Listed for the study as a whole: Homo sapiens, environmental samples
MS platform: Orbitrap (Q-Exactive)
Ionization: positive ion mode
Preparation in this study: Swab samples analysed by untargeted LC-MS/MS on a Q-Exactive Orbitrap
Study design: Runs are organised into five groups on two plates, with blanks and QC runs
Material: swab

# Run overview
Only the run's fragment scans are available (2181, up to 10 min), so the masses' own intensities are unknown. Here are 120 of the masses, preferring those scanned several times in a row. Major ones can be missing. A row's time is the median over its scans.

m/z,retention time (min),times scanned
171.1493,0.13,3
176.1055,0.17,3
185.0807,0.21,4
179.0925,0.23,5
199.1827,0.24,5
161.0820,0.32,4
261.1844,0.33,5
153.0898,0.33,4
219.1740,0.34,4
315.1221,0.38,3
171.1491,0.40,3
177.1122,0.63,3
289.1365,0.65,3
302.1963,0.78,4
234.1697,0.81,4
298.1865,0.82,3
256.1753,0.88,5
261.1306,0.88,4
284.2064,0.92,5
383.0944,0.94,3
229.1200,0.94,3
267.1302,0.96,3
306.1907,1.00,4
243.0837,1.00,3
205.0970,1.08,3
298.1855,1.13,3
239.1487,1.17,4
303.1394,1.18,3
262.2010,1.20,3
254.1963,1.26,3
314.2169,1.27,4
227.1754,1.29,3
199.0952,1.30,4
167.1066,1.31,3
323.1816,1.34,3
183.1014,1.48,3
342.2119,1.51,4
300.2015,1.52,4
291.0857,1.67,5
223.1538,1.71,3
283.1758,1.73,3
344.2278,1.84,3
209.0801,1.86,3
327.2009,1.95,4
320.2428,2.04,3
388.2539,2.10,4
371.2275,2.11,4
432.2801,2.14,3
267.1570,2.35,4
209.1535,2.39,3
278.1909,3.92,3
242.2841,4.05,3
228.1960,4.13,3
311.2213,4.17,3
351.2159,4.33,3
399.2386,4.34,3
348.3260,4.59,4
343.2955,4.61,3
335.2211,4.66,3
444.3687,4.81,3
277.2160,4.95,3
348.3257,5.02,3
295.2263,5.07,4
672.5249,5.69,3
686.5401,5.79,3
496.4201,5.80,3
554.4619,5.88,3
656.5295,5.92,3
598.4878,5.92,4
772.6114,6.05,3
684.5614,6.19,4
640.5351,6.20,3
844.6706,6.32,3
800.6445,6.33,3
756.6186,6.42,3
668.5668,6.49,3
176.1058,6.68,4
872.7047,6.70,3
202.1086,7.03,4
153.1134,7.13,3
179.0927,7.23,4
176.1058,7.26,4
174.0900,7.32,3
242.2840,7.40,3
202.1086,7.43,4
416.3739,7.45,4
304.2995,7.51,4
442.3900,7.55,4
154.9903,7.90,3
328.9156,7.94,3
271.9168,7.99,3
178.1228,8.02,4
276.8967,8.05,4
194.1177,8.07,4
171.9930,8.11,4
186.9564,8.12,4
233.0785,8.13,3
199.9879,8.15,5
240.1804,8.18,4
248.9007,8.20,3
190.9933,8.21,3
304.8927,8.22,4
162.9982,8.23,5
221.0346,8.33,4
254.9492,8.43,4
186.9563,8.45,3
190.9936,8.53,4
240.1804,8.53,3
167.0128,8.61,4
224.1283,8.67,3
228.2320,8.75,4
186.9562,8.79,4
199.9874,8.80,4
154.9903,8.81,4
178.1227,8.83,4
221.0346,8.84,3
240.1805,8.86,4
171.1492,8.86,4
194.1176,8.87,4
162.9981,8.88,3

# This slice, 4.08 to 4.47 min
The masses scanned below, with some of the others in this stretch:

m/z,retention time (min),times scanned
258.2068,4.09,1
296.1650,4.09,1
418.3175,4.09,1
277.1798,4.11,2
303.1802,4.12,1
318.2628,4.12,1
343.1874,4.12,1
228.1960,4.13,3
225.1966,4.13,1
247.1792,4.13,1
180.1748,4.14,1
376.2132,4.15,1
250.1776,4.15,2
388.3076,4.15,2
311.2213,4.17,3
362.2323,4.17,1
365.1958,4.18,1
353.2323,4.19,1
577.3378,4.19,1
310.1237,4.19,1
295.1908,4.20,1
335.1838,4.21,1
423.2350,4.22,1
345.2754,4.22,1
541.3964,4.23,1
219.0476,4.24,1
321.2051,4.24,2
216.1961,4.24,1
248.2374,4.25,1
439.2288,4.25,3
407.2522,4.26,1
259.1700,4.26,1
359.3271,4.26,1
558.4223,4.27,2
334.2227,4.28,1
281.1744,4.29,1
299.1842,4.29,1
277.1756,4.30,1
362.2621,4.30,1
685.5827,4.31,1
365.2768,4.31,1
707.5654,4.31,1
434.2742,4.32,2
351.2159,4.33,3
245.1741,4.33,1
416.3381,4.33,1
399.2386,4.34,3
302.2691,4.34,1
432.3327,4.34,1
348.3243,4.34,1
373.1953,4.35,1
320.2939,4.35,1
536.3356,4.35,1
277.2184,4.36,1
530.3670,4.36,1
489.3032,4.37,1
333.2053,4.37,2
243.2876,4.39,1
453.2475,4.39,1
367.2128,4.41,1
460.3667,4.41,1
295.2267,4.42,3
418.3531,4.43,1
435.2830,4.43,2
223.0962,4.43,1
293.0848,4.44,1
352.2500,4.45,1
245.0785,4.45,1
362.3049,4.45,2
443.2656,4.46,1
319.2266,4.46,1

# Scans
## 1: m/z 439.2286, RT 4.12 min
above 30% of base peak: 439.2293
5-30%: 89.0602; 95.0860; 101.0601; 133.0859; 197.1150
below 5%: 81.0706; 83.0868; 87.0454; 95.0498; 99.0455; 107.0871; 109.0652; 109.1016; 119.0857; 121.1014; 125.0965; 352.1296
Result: Ion formula probably C21H36NaO8+. A better scan would help confirm this.

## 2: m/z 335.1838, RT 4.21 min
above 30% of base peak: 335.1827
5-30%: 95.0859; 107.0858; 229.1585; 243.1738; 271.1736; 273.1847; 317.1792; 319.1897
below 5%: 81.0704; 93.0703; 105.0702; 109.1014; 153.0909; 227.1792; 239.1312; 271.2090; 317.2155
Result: Ion formula probably C17H28NaO5+. A better scan would help confirm this.

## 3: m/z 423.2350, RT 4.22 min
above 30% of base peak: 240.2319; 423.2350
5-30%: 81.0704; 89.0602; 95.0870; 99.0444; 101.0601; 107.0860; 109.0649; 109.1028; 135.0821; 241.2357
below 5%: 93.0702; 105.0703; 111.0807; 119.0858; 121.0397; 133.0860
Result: Ion formula probably C21H36NaO7+. This ion alone may not settle the call.

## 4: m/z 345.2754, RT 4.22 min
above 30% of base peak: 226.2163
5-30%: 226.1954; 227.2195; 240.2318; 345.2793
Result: C18H37N2O4+; most likely C18H36N2O4 as [M+H]+. No structure assigned. A better scan would help confirm this.
Ranked candidates for C18H36N2O4 [M+H]+:
  CCCCCCCCCCCC(=O)NCCN(CCO)CC(=O)O: 35%
  CCCCCCCCCCCC(=O)N(CCO)CCNCC(=O)O: 3%
  something else: 62%
Peaks:
  226.2163 = C14H28NO+ (loss of C4H9NO3)
  240.2318 = C15H30NO+ (loss of C3H7NO3)
  345.2793 = C18H37N2O4+ (precursor)

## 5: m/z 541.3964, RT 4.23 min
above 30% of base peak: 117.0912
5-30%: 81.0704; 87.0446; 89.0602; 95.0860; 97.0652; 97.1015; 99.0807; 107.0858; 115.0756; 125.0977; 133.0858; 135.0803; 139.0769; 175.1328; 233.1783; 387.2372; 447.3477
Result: Tentatively PPG (9), CC(O)COC(C)COC(C)COC(C)COC(C)COC(C)COC(C)COC(C)COC(C)CO or a related isomer (C27H56O10, [M+H]+).
Ranked candidates for C27H56O10 [M+H]+:
  PPG (9), CC(O)COC(C)COC(C)COC(C)COC(C)COC(C)COC(C)COC(C)COC(C)CO: 33%
  something else: 67%
Peaks:
  81.0704 = C6H9+
  87.0446 = C4H7O2+
  89.0602 = C4H9O2+
  95.0860 = C7H11+
  97.0652 = C6H9O+
  97.1015 = C7H13+
  99.0807 = C6H11O+
  107.0858 = C8H11+
  115.0756 = C6H11O2+
  117.0912 = C6H13O2+
  135.0803 = C9H11O+
  175.1328 = C9H19O3+

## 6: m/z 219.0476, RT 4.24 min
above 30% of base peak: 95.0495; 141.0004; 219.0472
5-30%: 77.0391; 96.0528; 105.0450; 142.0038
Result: Likely Diphenylsulfone, O=S(=O)(c1ccccc1)c1ccccc1 (C12H10O2S, [M+H]+).
Ranked candidates for C12H10O2S [M+H]+:
  Diphenylsulfone, O=S(=O)(c1ccccc1)c1ccccc1: 88%
  something else: 12%
Peaks:
  77.0391 = C6H5+ phenyl
  95.0495 = C6H7O+ (loss of C6H4OS)
  141.0004 = C6H5O2S+ (loss of C6H6)
  219.0472 = C12H11O2S+ (precursor)

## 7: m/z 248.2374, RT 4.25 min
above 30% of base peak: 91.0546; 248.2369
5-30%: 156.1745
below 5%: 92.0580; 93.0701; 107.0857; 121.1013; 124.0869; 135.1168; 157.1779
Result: C17H30N+; most likely C17H30N as [M]+. No structure assigned.
Ranked candidates for C17H30N [M]+:
  Benzyl-dimethyl-octylammonium, CCCCCCCC[N+](C)(C)Cc1ccccc1: 20%
  something else: 80%
Peaks:
  91.0546 = C7H7+ (loss of C10H23N)
  93.0701 = C7H9+ (loss of C10H21N)
  107.0857 = C8H11+ (loss of C9H19N)
  121.1013 = C9H13+ (loss of C8H17N)
  135.1168 = C10H15+ (loss of C7H15N)
  156.1745 = C10H22N+ (loss of C7H8)
  248.2369 = C17H30N+ (precursor)

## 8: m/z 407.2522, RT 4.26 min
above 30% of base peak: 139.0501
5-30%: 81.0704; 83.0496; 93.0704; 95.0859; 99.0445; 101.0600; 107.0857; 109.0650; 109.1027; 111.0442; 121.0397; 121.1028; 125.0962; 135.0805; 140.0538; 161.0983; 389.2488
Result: Low-mass fragments fit 139.0501 C6H7N2O2+, 109.0650 C7H9O+, 107.0857 C8H11+, 101.0600 C5H9O2+, 99.0445 C5H7O2+, 95.0859 C7H11+, 93.0704 C7H9+, 83.0496 C5H7O+, 81.0704 C6H9+. No confident formula. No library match.

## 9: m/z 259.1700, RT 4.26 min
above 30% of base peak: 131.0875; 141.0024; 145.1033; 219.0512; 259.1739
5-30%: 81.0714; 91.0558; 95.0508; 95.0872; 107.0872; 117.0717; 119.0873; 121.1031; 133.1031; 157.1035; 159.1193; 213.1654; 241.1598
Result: Precursor loses H2O to 241.1598, CH2O2 to 213.1654. No confident formula. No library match.

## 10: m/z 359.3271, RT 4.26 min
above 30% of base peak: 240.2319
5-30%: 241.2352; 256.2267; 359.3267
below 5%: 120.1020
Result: [M]+ of C20H43N2O3; probably CCCCCCCCCCCC(=O)NCCC[N+](C)(C)CC(O)CO or a near isomer.
Peaks:
  240.2319 = C15H30NO+ (loss of C5H13NO2)
  256.2267 = C15H30NO2+ (loss of C5H13NO)
  359.3267 = C20H43N2O3+ (precursor)

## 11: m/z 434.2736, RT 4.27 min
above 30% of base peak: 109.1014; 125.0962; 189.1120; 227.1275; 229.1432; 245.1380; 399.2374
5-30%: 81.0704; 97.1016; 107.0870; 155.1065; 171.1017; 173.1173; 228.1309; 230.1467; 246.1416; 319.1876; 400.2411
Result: C21H40NO8+; most likely C21H36O8 as [M+NH4]+. No structure assigned.
Peaks:
  81.0704 = C6H9+
  97.1016 = C7H13+
  109.1014 = C8H13+
  125.0962 = C8H13O+
  155.1065 = C9H15O2+
  171.1017 = C9H15O3+
  173.1173 = C9H17O3+
  189.1120 = C9H17O4+
  227.1275 = C12H19O4+
  229.1432 = C12H21O4+
  245.1380 = C12H21O5+ (loss of C9H19NO3)
  399.2374 = C21H35O7+ (loss of H2O + NH3)

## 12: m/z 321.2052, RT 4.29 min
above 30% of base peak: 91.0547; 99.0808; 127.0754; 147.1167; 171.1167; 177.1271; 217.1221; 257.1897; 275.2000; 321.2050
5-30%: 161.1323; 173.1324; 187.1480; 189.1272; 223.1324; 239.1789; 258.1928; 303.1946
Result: C19H29O4+; most likely C19H28O4 as [M+H]+. No structure assigned.
Peaks:
  91.0547 = C7H7+
  99.0808 = C6H11O+
  127.0754 = C7H11O2+ (loss of C12H18O2)
  147.1167 = C11H15+ (loss of C8H14O4)
  161.1323 = C12H17+ (loss of C7H12O4)
  171.1167 = C13H15+ (loss of C6H14O4)
  173.1324 = C13H17+ (loss of C6H12O4)
  177.1271 = C12H17O+ (loss of C7H12O3)
  187.1480 = C14H19+ (loss of C5H10O4)
  189.1272 = C13H17O+ (loss of C6H12O3)
  217.1221 = C14H17O2+ (loss of C5H12O2)
  223.1324 = C13H19O3+ (loss of C6H10O)
  239.1789 = C18H23+
  257.1897 = C18H25O+ (loss of CH2O2 + H2O)
  275.2000 = C18H27O2+ (loss of CH2O2)
  303.1946 = C19H27O3+ (loss of H2O)
  321.2050 = C19H29O4+ (precursor)

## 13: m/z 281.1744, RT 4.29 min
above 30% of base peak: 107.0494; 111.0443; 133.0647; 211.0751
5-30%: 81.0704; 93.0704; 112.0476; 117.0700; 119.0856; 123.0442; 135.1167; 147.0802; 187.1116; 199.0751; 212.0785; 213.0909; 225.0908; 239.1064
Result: C16H25O4+; most likely C16H24O4 as [M+H]+. No structure assigned.
Ranked candidates for C16H24O4 [M+H]+:
  CC1CCCC=CC2CC(O)CC2C(O)C=CC(=O)O1: 14%
  10-(4-hydroxyphenoxy)decanoic acid, O=C(O)CCCCCCCCCOc1ccc(O)cc1: 4%
  something else: 82%
Peaks:
  81.0704 = C6H9+
  93.0704 = C7H9+ (loss of C9H16O4)
  107.0494 = C7H7O+ (loss of C9H18O3)
  111.0443 = C6H7O2+ (loss of C10H18O2)
  117.0700 = C9H9+ (loss of C7H16O4)
  119.0856 = C9H11+ (loss of C7H14O4)
  123.0442 = C7H7O2+ (loss of C9H18O2)
  133.0647 = C9H9O+ (loss of C7H16O3)
  135.1167 = C10H15+ (loss of C6H10O4)
  147.0802 = C10H11O+ (loss of C6H14O3)
  187.1116 = C13H15O+

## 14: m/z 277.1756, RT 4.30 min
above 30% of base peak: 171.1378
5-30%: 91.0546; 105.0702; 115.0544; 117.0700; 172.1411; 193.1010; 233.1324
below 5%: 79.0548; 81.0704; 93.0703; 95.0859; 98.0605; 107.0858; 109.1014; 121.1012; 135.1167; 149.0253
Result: Low-mass fragments fit 91.0546 C7H7+. Ranked ion formulas (unconfirmed): C12H25N2O5+ 0.20. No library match.

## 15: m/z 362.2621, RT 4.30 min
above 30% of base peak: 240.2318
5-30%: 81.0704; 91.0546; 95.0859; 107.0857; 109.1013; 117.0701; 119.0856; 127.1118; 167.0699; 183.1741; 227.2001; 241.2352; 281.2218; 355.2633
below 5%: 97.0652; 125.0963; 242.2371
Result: Low-mass fragments fit 119.0856 C9H11+, 117.0701 C9H9+, 109.1013 C8H13+, 107.0857 C8H11+, 95.0859 C7H11+, 91.0546 C7H7+, 81.0704 C6H9+. No confident formula. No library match.

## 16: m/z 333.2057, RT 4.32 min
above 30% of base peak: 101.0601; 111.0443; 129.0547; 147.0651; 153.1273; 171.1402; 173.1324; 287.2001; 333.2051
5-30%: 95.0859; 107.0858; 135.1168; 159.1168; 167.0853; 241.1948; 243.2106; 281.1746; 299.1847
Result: Ion formula probably C20H29O4+.
Peaks:
  95.0859 = C7H11+
  101.0601 = C5H9O2+
  107.0858 = C8H11+
  111.0443 = C6H7O2+
  129.0547 = C6H9O3+
  135.1168 = C10H15+ (loss of C10H14O4)
  147.0651 = C6H11O4+ (loss of C14H18)
  153.1273 = C10H17O+ (loss of C10H12O3)
  159.1168 = C12H15+ (loss of C8H14O4)
  167.0853 = C13H11+
  173.1324 = C13H17+ (loss of C7H12O4)
  241.1948 = C18H25+ (loss of C2H4O4)
  243.2106 = C18H27+ (loss of C2H2O4)
  281.1746 = C16H25O4+ (loss of C4H4)
  287.2001 = C19H27O2+ (loss of CH2O2)
  333.2051 = C20H29O4+ (precursor)

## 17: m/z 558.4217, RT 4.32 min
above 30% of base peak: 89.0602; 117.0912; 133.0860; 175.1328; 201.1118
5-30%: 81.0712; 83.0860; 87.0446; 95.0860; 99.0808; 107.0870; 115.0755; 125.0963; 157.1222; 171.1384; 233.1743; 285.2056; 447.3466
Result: Comes out with scan 5, and the two masses fit one molecule, C27H56O10, as [M+H]+ there and [M+NH4]+ here. So this ion is probably C27H60NO10+.
Ranked candidates for C27H56O10 [M+NH4]+:
  PPG (9), CC(O)COC(C)COC(C)COC(C)COC(C)COC(C)COC(C)COC(C)COC(C)CO: 16%
  something else: 84%
Peaks:
  83.0860 = C6H11+
  87.0446 = C4H7O2+
  89.0602 = C4H9O2+
  95.0860 = C7H11+
  99.0808 = C6H11O+
  115.0755 = C6H11O2+
  117.0912 = C6H13O2+
  125.0963 = C8H13O+
  157.1222 = C9H17O2+
  171.1384 = C10H19O2+
  175.1328 = C9H19O3+
  201.1118 = C10H17O4+
  233.1743 = C12H25O4+
  285.2056 = C16H29O4+

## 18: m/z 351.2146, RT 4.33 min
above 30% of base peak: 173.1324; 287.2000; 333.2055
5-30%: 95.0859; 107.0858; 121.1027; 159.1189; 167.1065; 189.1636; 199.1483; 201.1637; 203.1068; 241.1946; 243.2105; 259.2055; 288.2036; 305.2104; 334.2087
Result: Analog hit: Gibberellin A12 | C=C1CC23CC1CCC2C1(C)CCCC(C)(C(=O)O)C1C3C(=O)O | [M+H]+ | delta +18.0106 | +H2O. Ion formula C20H31O5+. Treat the relationship as a lead only.
Peaks:
  95.0859 = C7H11+
  107.0858 = C8H11+
  173.1324 = C13H17+ (loss of C7H14O5)
  199.1483 = C15H19+ (loss of C5H12O5)
  201.1637 = C15H21+ (loss of C5H10O5)
  241.1946 = C18H25+ (loss of C2H6O5)
  243.2105 = C18H27+ (loss of C2H4O5)
  259.2055 = C18H27O+ (loss of C2H4O4)
  287.2000 = C19H27O2+ (loss of CH2O2 + H2O)
  305.2104 = C19H29O3+ (loss of CH2O2)
  333.2055 = C20H29O4+ (loss of H2O)

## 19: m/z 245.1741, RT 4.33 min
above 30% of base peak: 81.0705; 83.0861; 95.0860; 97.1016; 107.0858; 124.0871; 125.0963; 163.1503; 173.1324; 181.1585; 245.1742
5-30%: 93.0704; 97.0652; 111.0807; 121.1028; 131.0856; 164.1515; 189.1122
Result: Tentatively Brassylic acid, O=C(O)CCCCCCCCCCCC(=O)O or a related isomer (C13H24O4, [M+H]+).
Peaks:
  81.0705 = C6H9+ (loss of C7H16O4)
  83.0861 = C6H11+ (loss of C7H14O4)
  93.0704 = C7H9+
  95.0860 = C7H11+ (loss of C6H14O4)
  97.0652 = C6H9O+ (loss of C7H16O3)
  97.1016 = C7H13+ (loss of C6H12O4)
  107.0858 = C8H11+
  111.0807 = C7H11O+ (loss of C6H14O3)
  125.0963 = C8H13O+ (loss of C5H12O3)
  131.0856 = C10H11+
  173.1324 = C13H17+
  181.1585 = C12H21O+ (loss of CH2O2 + H2O)
  189.1122 = C9H17O4+ (loss of C4H8)
  245.1742 = C13H25O4+ (precursor)

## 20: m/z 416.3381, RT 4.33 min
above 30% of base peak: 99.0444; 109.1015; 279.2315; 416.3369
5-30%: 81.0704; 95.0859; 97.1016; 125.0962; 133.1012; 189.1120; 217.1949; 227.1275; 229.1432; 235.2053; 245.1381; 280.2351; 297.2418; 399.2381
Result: Low-mass fragments fit 109.1015 C8H13+, 99.0444 C5H7O2+, 97.1016 C7H13+, 95.0859 C7H11+, 81.0704 C6H9+. Ranked ion formulas (unconfirmed): C23H46NO5+ 0.21. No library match.

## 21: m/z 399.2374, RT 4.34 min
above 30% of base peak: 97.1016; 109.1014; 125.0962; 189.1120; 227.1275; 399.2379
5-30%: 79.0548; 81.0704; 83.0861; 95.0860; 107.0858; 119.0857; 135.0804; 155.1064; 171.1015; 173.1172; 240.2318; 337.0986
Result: Comes out with scan 11, and the two masses fit one molecule, C21H36O8, as [M+NH4]+ there and [M+H-H2O]+ here. So this ion is probably C21H35O7+.
Peaks:
  79.0548 = C6H7+
  81.0704 = C6H9+
  83.0861 = C6H11+
  95.0860 = C7H11+
  97.1016 = C7H13+
  107.0858 = C8H11+
  109.1014 = C8H13+
  119.0857 = C9H11+
  125.0962 = C8H13O+
  135.0804 = C9H11O+
  155.1064 = C9H15O2+
  171.1015 = C9H15O3+
  173.1172 = C9H17O3+
  189.1120 = C9H17O4+
  227.1275 = C12H19O4+ (loss of C9H16O3)
  399.2379 = C21H35O7+ (precursor)

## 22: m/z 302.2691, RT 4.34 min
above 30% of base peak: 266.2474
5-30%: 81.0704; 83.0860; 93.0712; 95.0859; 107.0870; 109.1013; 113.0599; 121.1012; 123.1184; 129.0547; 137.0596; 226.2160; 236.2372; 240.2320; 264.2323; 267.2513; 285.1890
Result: C17H36NO3+; most likely C17H35NO3 as [M+H]+. No structure assigned.
Peaks:
  81.0704 = C6H9+
  83.0860 = C6H11+
  95.0859 = C7H11+
  109.1013 = C8H13+
  113.0599 = C6H9O2+
  121.1012 = C9H13+
  129.0547 = C6H9O3+
  226.2160 = C14H28NO+ (loss of C3H8O2)
  236.2372 = C16H30N+
  240.2320 = C15H30NO+ (loss of C2H6O2)
  266.2474 = C17H32NO+ (loss of 2 H2O)

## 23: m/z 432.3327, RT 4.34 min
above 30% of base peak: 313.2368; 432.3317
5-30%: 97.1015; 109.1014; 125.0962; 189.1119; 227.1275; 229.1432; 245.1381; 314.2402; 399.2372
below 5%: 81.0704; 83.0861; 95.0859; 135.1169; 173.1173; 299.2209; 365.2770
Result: Low-mass fragments fit 109.1014 C8H13+, 97.1015 C7H13+. Ranked ion formulas (unconfirmed): C23H46NO6+ 0.45. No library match.

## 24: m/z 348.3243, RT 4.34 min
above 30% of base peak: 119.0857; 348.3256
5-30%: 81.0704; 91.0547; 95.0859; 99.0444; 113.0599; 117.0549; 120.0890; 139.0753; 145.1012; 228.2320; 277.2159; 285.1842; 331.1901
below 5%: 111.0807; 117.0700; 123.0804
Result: C23H42NO+; most likely C23H42NO as [M]+. No structure assigned. A better scan would help confirm this.
Peaks:
  81.0704 = C6H9+
  91.0547 = C7H7+
  95.0859 = C7H11+
  111.0807 = C7H11O+
  117.0700 = C9H9+
  119.0857 = C9H11+
  123.0804 = C8H11O+
  145.1012 = C11H13+
  228.2320 = C14H30NO+ (loss of C9H12)
  348.3256 = C23H42NO+ (precursor)

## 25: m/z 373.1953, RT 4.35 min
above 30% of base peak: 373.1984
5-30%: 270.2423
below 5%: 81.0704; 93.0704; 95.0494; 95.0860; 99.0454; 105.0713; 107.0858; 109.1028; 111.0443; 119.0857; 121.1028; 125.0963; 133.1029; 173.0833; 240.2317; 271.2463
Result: Low-mass fragments fit 119.0857 C9H11+, 111.0443 C6H7O2+, 107.0858 C8H11+, 95.0860 C7H11+, 95.0494 C6H7O+, 93.0704 C7H9+, 81.0704 C6H9+. No confident formula. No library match.

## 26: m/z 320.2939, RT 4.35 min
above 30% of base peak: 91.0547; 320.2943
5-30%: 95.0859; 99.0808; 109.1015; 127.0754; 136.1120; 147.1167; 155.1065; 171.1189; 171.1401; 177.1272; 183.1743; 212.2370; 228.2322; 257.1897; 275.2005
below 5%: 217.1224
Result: Ion formula probably C21H38NO+.
Ranked candidates:
  Funtumidine, CC(O)C1CCC2C3CCC4CC(N)CCC4(C)C3CCC12C as [M+H]+: 14%
  benzyl-(2-hydroxydodecyl)-dimethylazanium, CCCCCCCCCCC(O)C[N+](C)(C)Cc1ccccc1 as [M]+: 8%
  something else: 78%
Peaks:
  91.0547 = C7H7+
  95.0859 = C7H11+
  99.0808 = C6H11O+
  109.1015 = C8H13+
  136.1120 = C9H14N+ (loss of C12H24O)
  147.1167 = C11H15+ (loss of C10H23NO)
  177.1272 = C12H17O+ (loss of C9H21N)
  183.1743 = C12H23O+ (loss of C9H15N)
  212.2370 = C14H30N+ (loss of C7H8O)
  228.2322 = C14H30NO+ (loss of C7H8)
  320.2943 = C21H38NO+ (precursor)

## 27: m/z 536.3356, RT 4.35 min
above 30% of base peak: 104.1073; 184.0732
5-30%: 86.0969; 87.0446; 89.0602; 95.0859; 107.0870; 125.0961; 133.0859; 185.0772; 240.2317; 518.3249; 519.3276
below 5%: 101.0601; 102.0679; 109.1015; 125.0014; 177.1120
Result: A weak lead: LPC 18:2;O, C26H50NO8P, [M+H]+.
Peaks:
  86.0969 = C5H12N+
  87.0446 = C4H7O2+
  89.0602 = C4H9O2+
  95.0859 = C7H11+
  104.1073 = C5H14NO+
  109.1015 = C8H13+
  125.0961 = C8H13O+
  177.1120 = C8H17O4+
  184.0732 = C5H15NO4P+
  240.2317 = C15H30NO+
  518.3249 = C26H49NO7P+ (loss of H2O)

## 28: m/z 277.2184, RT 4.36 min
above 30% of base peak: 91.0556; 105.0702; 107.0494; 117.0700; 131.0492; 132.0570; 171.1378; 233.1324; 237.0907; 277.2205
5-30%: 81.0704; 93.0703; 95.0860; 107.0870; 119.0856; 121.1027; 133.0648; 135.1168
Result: Low-mass fragments fit 107.0494 C7H7O+, 105.0702 C8H9+, 95.0860 C7H11+, 93.0703 C7H9+, 81.0704 C6H9+. No confident formula. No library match.

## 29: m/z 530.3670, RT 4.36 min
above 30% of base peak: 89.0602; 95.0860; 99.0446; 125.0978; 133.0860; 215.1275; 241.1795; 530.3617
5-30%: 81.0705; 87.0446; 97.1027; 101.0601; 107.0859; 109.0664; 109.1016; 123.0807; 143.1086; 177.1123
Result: Low-mass fragments fit 123.0807 C8H11O+, 109.1016 C8H13+, 107.0859 C8H11+, 101.0601 C5H9O2+, 99.0446 C5H7O2+, 95.0860 C7H11+, 89.0602 C4H9O2+, 87.0446 C4H7O2+, 81.0705 C6H9+. Commonly read as 89.0602 (polyethylene glycol unit), though other structures fit. Ranked ion formulas (unconfirmed): C28H52NO8+ 0.41. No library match.

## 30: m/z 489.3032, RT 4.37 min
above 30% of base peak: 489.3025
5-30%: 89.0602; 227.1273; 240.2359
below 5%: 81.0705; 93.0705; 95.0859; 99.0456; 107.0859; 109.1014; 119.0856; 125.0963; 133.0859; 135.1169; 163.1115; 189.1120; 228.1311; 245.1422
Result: Ion formula probably C23H46NaO9+. This ion alone may not settle the call.

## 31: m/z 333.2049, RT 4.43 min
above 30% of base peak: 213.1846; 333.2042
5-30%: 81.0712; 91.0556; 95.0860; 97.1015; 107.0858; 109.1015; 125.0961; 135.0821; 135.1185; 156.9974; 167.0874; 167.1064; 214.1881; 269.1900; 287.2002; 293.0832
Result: C20H29O4+; most likely C20H28O4 as [M+H]+. No structure assigned.
Peaks:
  95.0860 = C7H11+
  97.1015 = C7H13+
  107.0858 = C8H11+
  109.1015 = C8H13+
  125.0961 = C8H13O+
  167.1064 = C10H15O2+ (loss of C10H14O2)
  213.1846 = C13H25O2+ (loss of C7H4O2)
  269.1900 = C19H25O+ (loss of CH2O2 + H2O)
  287.2002 = C19H27O2+ (loss of CH2O2)
  333.2042 = C20H29O4+ (precursor)

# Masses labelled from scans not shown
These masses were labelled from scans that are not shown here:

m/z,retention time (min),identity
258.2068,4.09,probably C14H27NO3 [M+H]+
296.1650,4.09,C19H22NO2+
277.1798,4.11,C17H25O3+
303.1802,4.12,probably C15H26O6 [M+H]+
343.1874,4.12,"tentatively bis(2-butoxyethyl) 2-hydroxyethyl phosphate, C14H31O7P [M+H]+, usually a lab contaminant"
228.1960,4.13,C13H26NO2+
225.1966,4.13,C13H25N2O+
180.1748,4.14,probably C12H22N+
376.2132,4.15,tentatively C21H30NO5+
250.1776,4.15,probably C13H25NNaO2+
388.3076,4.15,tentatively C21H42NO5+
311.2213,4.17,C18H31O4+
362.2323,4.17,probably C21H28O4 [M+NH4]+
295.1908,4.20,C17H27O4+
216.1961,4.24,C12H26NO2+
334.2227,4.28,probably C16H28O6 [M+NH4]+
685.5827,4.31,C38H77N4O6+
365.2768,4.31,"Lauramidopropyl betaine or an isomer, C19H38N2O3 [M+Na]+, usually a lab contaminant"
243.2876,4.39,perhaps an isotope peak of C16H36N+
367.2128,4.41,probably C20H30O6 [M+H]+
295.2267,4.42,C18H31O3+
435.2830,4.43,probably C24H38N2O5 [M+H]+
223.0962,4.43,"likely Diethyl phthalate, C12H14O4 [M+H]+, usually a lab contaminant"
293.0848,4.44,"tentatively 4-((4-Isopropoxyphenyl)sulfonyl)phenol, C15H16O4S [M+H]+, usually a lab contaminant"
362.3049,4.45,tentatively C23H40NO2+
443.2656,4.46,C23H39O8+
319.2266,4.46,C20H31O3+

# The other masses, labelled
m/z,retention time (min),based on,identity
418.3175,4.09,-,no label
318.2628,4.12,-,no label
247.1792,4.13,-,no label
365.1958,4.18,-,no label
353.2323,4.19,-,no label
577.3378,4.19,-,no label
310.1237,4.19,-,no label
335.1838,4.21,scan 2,tentatively C17H28NaO5+
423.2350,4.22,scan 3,tentatively C21H36NaO7+
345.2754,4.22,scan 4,probably C18H36N2O4 [M+H]+
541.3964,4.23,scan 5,"tentatively PPG (9) or an isomer, C27H56O10 [M+H]+, usually a lab contaminant"
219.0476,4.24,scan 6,"likely Diphenylsulfone, C12H10O2S [M+H]+, usually a lab contaminant"
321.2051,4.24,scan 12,probably C19H28O4 [M+H]+
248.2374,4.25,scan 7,probably C17H30N [M]+
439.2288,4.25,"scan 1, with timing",probably [M+Na]+ of the molecule that gives 434.2742 (C21H36O8)
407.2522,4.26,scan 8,no label
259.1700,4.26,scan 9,no label
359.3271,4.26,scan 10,"likely CCCCCCCCCCCC(=O)NCCC[N+](C)(C)CC(O)CO or an isomer, C20H43N2O3 [M]+, usually a lab contaminant"
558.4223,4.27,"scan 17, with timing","probably [M+NH4]+ of the molecule that gives 541.3964 (tentatively PPG (9) or an isomer), usually a lab contaminant"
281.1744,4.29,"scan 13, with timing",probably [M+H-2H2O]+ of the molecule that gives 334.2227 (C16H28O6)
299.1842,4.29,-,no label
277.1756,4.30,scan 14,no label
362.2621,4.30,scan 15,no label
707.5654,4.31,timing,"probably [2M+Na]+ of the molecule that gives 365.2768 (Lauramidopropyl betaine or an isomer), usually a lab contaminant"
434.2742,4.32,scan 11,probably C21H36O8 [M+NH4]+
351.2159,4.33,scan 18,C20H31O5+
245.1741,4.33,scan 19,"tentatively Brassylic acid or an isomer, C13H24O4 [M+H]+, usually a lab contaminant"
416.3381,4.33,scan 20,no label
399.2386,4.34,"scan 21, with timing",probably [M+H-H2O]+ of the molecule that gives 434.2742 (C21H36O8)
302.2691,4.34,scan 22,probably C17H35NO3 [M+H]+
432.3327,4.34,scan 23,no label
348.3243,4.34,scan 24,probably C23H42NO [M]+
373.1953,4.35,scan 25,no label
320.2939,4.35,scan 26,tentatively C21H38NO+
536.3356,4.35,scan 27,"tentatively LPC 18:2;O, C26H50NO8P [M+H]+"
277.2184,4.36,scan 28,no label
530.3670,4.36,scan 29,no label
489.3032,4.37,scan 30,tentatively C23H46NaO9+
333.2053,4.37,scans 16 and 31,probably C20H28O4 [M+H]+
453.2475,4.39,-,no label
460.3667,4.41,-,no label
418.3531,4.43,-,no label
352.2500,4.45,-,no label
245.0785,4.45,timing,"probably [M+Na]+ of the molecule that gives 223.0962 (likely Diethyl phthalate), usually a lab contaminant"

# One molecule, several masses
- At 4.23 min, 2 masses probably come from one molecule, tentatively PPG (9) or an isomer (C27H56O10), usually a lab contaminant: 541.3964 [M+H]+ and 558.4223 [M+NH4]+.
- At 4.28 min, 2 masses probably come from one molecule, C16H28O6: 334.2227 [M+NH4]+ and 281.1744 [M+H-2H2O]+.
- At 4.31 min, 2 masses probably come from one molecule, Lauramidopropyl betaine or an isomer (C19H38N2O3), usually a lab contaminant: 365.2768 [M+Na]+ and 707.5654 [2M+Na]+.
- At 4.32 min, 3 masses probably come from one molecule, C21H36O8: 434.2742 [M+NH4]+, 439.2288 [M+Na]+ and 399.2386 [M+H-H2O]+.
- At 4.43 min, 2 masses probably come from one molecule, likely Diethyl phthalate (C12H14O4), usually a lab contaminant: 223.0962 [M+H]+ and 245.0785 [M+Na]+.